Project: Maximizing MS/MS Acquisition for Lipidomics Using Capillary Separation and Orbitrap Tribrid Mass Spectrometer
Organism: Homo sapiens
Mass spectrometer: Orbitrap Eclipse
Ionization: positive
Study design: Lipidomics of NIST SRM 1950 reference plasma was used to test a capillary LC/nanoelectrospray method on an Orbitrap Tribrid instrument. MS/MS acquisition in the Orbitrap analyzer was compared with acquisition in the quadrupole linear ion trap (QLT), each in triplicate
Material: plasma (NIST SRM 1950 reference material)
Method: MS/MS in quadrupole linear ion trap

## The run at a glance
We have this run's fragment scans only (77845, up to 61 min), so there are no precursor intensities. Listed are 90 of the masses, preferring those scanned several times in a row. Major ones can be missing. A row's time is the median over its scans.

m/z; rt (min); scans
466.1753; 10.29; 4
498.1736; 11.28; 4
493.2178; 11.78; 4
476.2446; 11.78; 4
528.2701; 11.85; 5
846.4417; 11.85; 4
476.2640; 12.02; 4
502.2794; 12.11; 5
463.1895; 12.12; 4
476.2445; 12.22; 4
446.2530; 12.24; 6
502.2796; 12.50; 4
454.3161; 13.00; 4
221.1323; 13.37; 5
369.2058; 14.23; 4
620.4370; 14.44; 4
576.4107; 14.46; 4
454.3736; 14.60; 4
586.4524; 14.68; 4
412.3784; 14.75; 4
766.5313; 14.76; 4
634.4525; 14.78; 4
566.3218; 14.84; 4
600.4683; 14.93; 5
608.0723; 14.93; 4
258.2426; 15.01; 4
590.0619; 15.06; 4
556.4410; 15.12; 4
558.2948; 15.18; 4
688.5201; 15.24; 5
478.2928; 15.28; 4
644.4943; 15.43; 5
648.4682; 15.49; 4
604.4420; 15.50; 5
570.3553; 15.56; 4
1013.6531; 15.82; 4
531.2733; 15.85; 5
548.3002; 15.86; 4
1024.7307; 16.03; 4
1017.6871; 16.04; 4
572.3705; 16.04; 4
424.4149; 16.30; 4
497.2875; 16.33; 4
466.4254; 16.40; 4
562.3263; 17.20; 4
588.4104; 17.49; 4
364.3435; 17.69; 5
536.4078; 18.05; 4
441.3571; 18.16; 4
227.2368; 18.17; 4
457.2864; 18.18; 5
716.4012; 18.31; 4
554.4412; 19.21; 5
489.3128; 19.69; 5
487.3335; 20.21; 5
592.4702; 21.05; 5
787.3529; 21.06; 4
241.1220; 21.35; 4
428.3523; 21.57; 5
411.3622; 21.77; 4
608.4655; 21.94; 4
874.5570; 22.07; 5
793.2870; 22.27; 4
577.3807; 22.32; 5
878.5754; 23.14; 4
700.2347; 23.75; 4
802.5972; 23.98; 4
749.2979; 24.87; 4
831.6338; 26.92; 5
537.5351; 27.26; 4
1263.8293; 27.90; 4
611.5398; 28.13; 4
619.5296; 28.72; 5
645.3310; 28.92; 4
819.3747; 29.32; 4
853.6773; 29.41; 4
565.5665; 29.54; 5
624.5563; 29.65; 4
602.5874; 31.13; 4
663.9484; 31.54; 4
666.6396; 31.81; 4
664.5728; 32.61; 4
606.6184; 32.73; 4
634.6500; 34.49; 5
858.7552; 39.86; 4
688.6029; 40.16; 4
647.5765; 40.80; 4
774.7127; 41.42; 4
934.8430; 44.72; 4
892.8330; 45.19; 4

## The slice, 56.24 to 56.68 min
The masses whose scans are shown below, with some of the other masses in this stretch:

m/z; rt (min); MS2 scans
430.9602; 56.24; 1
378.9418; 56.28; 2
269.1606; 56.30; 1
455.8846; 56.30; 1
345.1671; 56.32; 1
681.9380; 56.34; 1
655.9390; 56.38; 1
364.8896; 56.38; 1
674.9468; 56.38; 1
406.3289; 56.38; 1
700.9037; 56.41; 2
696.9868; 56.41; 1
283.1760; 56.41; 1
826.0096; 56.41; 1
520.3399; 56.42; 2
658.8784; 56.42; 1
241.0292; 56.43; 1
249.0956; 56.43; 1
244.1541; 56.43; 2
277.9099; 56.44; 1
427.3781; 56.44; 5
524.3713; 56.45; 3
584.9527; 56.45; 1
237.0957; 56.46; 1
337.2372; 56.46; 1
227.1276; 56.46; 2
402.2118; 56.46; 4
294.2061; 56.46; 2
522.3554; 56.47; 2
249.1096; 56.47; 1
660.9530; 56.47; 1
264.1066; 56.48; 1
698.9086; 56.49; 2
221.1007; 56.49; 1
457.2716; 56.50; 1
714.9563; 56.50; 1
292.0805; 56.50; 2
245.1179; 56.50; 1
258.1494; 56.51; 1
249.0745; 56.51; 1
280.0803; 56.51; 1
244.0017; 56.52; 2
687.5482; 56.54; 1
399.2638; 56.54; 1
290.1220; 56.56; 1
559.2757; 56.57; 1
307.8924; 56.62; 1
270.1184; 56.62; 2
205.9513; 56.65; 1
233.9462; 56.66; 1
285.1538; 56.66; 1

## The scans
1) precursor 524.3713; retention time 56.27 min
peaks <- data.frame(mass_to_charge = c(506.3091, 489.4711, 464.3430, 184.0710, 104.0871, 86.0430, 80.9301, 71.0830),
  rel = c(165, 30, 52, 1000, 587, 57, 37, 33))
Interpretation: Composition C26H55NO7P+; not identified further.

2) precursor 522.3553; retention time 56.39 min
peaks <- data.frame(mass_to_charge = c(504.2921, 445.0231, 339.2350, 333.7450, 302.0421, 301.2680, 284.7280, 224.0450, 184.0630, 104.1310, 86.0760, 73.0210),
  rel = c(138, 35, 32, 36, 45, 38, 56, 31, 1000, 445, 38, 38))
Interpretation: Best ion formula, uncertain: C26H53NO7P+. A better scan would help confirm this.

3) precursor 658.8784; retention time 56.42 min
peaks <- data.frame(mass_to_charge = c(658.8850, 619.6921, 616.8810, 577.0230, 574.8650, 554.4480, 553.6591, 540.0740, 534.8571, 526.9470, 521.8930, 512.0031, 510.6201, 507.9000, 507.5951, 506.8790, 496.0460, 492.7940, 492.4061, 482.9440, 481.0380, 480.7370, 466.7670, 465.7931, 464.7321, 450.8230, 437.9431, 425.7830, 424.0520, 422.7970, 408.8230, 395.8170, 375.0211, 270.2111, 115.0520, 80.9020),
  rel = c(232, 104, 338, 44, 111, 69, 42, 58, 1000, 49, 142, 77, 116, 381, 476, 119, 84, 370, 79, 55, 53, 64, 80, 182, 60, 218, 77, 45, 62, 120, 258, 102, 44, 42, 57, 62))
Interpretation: Reads as inorganic or metal-containing ion. Estimated probability 0.65.

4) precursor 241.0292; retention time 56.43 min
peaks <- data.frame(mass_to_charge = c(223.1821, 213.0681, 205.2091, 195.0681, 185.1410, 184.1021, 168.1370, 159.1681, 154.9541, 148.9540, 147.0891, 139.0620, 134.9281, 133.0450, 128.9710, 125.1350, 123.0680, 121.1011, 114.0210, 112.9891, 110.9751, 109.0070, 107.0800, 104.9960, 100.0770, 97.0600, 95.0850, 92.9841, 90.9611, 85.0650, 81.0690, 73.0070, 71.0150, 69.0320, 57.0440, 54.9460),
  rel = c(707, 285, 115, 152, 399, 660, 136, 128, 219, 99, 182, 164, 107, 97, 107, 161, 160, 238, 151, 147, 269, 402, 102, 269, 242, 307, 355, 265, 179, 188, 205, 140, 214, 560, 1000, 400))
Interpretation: Unknown.

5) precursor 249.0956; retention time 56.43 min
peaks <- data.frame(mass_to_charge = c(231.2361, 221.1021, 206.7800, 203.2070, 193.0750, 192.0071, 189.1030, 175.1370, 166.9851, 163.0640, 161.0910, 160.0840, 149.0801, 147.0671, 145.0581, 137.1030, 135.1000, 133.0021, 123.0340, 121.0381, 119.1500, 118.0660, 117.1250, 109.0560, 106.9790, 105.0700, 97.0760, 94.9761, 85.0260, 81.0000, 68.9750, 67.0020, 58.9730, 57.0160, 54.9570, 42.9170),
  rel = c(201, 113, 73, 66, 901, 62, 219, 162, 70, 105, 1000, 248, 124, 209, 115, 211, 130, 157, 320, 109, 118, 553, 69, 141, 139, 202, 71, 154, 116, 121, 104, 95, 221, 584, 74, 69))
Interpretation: Unknown.

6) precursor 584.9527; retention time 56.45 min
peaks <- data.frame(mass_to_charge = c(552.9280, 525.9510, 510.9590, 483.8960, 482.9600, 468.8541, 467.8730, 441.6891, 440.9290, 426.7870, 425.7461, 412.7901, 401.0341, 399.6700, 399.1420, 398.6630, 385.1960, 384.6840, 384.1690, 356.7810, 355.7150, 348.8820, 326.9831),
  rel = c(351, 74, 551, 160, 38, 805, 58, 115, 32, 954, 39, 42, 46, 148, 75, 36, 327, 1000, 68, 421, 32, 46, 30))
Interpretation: Reads as inorganic or metal-containing ion. Estimated probability 0.65.

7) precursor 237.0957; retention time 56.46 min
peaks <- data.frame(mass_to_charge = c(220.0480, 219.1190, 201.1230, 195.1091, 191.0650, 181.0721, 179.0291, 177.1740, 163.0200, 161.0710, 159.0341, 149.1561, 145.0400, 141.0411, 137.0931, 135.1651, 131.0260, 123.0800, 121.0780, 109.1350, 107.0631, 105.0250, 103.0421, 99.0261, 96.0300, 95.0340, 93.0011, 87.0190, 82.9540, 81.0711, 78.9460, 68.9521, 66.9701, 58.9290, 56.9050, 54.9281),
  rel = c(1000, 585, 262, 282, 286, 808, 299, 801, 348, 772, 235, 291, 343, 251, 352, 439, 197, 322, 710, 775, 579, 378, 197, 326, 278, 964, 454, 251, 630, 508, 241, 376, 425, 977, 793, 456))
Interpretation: No annotation.

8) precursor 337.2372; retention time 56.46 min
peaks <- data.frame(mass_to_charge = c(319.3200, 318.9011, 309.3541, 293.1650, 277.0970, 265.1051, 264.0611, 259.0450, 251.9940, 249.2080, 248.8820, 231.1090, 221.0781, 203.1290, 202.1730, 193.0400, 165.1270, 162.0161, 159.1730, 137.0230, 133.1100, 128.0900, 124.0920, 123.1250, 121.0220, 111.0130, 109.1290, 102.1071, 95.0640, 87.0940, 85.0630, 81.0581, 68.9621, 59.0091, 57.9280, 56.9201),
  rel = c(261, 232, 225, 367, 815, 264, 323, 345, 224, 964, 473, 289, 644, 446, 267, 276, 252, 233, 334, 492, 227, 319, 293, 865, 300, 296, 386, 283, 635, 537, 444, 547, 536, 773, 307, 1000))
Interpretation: Best ion formula, uncertain: C20H33O4+.

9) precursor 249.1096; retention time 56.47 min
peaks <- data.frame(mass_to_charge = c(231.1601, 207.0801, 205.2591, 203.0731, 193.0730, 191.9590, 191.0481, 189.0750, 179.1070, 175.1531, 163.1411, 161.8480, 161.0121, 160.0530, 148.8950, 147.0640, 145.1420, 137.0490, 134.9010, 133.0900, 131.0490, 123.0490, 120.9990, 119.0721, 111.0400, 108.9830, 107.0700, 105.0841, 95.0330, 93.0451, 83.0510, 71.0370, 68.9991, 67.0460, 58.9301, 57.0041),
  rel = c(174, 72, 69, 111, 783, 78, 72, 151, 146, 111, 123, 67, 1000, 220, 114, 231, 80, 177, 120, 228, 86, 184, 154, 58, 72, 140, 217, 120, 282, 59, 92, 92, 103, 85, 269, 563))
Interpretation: Composition C12H18NaO4+; not identified further. Another ion of the same compound would help confirm this. Much of the strong signal is not assigned to this ion.

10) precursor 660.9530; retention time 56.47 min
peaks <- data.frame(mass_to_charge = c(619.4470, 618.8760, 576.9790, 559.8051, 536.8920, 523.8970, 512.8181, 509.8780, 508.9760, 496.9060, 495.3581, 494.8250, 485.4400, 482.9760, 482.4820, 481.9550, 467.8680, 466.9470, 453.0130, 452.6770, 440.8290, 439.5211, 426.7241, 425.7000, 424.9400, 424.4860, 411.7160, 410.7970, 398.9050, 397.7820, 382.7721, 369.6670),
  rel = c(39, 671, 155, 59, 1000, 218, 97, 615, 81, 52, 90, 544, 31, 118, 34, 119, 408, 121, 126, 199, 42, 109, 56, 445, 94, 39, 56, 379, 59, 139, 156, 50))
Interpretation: Reads as inorganic or metal-containing ion. Estimated probability 0.65.

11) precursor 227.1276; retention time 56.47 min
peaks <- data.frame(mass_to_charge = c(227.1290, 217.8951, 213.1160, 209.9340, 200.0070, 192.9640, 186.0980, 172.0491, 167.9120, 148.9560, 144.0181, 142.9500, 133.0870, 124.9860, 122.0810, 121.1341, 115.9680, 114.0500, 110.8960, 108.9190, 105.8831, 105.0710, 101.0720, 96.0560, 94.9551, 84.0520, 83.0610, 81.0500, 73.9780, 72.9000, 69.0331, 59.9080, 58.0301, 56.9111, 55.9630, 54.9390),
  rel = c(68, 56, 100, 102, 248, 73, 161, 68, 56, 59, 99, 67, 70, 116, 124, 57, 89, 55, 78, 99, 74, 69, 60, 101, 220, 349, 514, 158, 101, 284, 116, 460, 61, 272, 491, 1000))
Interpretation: Composition C12H19O4+; not identified further. A better scan would help confirm this. Much of the strong signal is not assigned to this ion.

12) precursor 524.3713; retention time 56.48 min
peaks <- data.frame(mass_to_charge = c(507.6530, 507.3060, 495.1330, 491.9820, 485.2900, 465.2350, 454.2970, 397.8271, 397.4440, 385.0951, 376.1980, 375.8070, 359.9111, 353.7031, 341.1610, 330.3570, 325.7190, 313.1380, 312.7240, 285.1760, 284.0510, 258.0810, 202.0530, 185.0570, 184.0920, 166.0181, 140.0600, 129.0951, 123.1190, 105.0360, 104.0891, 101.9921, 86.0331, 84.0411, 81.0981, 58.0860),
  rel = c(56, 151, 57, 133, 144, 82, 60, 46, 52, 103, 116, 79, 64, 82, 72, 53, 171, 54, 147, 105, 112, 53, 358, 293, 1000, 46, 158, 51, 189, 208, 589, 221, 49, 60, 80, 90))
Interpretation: Best ion formula, uncertain: C26H55NO7P+. Much of the strong signal is not assigned to this ion.

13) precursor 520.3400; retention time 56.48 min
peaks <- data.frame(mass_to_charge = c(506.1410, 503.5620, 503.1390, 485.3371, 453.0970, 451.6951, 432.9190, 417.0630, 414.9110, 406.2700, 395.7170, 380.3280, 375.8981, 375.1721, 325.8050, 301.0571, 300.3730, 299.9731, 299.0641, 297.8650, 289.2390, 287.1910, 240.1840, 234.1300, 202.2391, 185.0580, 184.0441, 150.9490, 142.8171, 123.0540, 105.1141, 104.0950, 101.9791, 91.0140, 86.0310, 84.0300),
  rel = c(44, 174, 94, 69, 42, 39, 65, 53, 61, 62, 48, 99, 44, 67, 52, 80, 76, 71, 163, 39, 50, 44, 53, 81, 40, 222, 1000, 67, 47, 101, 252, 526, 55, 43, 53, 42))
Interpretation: Best ion formula, uncertain: C26H51NO7P+.

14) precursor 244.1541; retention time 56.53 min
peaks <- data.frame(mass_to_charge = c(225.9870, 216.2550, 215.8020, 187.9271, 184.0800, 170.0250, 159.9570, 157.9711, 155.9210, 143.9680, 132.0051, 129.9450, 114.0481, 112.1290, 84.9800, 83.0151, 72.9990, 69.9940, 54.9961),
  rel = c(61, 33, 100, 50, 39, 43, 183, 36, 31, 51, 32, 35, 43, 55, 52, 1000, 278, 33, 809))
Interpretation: Composition C12H22NO4+; not identified further. A better scan would help confirm this. Much of the strong signal is not assigned to this ion.

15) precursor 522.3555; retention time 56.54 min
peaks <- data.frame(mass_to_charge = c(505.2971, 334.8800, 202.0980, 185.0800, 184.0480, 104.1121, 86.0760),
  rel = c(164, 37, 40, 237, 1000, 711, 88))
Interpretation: Best ion formula, uncertain: C26H53NO7P+. Estimated probability 0.79.
Peak formulas, by exact mass:
  185.0800 C9H13O4+

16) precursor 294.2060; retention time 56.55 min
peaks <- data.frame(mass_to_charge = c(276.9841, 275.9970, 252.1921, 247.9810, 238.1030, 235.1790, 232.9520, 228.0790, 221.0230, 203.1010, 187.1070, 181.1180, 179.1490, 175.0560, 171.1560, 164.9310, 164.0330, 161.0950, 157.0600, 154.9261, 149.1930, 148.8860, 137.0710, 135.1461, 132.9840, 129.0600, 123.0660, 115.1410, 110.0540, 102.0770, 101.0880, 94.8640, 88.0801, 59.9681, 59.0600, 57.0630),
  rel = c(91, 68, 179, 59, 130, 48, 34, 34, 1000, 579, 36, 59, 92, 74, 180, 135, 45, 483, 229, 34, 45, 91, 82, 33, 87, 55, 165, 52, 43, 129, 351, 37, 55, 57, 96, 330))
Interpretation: Best ion formula, uncertain: C17H28NO3+. Much of the strong signal is not assigned to this ion.

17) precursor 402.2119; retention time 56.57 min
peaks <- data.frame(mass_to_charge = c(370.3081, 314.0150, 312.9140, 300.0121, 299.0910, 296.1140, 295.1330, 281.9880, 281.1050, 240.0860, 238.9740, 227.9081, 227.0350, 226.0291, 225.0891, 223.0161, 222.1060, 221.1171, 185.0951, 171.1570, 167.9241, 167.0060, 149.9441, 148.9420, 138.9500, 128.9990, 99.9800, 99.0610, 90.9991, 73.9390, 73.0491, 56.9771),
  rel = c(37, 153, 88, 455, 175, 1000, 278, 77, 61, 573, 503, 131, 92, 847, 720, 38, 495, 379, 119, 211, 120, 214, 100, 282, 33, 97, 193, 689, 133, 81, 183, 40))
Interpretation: Reads as siloxane background ion. A better scan would help confirm this. Estimated probability 0.93.

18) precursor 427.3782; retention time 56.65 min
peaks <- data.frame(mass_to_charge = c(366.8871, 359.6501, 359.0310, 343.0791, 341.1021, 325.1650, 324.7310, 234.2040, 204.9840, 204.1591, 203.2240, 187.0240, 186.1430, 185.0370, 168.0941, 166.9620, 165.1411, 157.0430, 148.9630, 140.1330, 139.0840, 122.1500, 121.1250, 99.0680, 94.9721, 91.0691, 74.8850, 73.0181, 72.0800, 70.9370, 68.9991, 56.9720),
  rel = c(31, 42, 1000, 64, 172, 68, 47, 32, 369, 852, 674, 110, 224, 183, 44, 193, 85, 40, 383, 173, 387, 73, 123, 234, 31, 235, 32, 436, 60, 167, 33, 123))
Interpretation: Composition C26H51O4+; not identified further. A better scan would help confirm this. Much of the strong signal is not assigned to this ion.

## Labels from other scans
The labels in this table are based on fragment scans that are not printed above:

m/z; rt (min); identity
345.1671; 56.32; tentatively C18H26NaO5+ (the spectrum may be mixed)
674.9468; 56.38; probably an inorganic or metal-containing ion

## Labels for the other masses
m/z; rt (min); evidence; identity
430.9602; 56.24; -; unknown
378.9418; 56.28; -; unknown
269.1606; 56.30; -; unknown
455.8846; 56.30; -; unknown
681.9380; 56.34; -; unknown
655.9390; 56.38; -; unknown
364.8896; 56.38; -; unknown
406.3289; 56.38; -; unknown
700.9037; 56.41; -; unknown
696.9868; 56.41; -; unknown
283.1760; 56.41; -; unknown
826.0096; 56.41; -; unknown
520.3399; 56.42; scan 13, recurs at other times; tentatively C26H51NO7P+ (perhaps background, or a peak's tail)
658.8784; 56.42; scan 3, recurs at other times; probably an inorganic or metal-containing ion (perhaps background, or a peak's tail)
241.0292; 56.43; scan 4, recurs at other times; unknown (perhaps background, or a peak's tail)
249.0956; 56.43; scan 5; unknown
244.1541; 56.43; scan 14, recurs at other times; probably C12H22NO4+ (the spectrum may be mixed) (perhaps background, or a peak's tail)
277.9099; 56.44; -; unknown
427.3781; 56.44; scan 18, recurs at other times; probably C26H51O4+ (the spectrum may be mixed) (perhaps background, or a peak's tail)
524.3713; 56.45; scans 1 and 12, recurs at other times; probably C26H55NO7P+ (perhaps background, or a peak's tail)
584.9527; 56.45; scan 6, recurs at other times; probably an inorganic or metal-containing ion (perhaps background, or a peak's tail)
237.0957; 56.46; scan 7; unknown
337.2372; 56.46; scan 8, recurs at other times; tentatively C20H33O4+ (perhaps background, or a peak's tail)
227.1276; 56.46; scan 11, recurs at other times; probably C12H19O4+ (the spectrum may be mixed) (perhaps background, or a peak's tail)
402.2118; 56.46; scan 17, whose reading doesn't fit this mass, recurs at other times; unknown (perhaps background, or a peak's tail)
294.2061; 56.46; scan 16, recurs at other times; tentatively C17H28NO3+ (the spectrum may be mixed) (perhaps background, or a peak's tail)
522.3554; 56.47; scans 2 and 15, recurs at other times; tentatively C26H53NO7P+ (perhaps background, or a peak's tail)
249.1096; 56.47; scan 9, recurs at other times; probably C12H18NaO4+ (the spectrum may be mixed) (perhaps background, or a peak's tail)
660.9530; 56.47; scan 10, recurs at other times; probably an inorganic or metal-containing ion (perhaps background, or a peak's tail)
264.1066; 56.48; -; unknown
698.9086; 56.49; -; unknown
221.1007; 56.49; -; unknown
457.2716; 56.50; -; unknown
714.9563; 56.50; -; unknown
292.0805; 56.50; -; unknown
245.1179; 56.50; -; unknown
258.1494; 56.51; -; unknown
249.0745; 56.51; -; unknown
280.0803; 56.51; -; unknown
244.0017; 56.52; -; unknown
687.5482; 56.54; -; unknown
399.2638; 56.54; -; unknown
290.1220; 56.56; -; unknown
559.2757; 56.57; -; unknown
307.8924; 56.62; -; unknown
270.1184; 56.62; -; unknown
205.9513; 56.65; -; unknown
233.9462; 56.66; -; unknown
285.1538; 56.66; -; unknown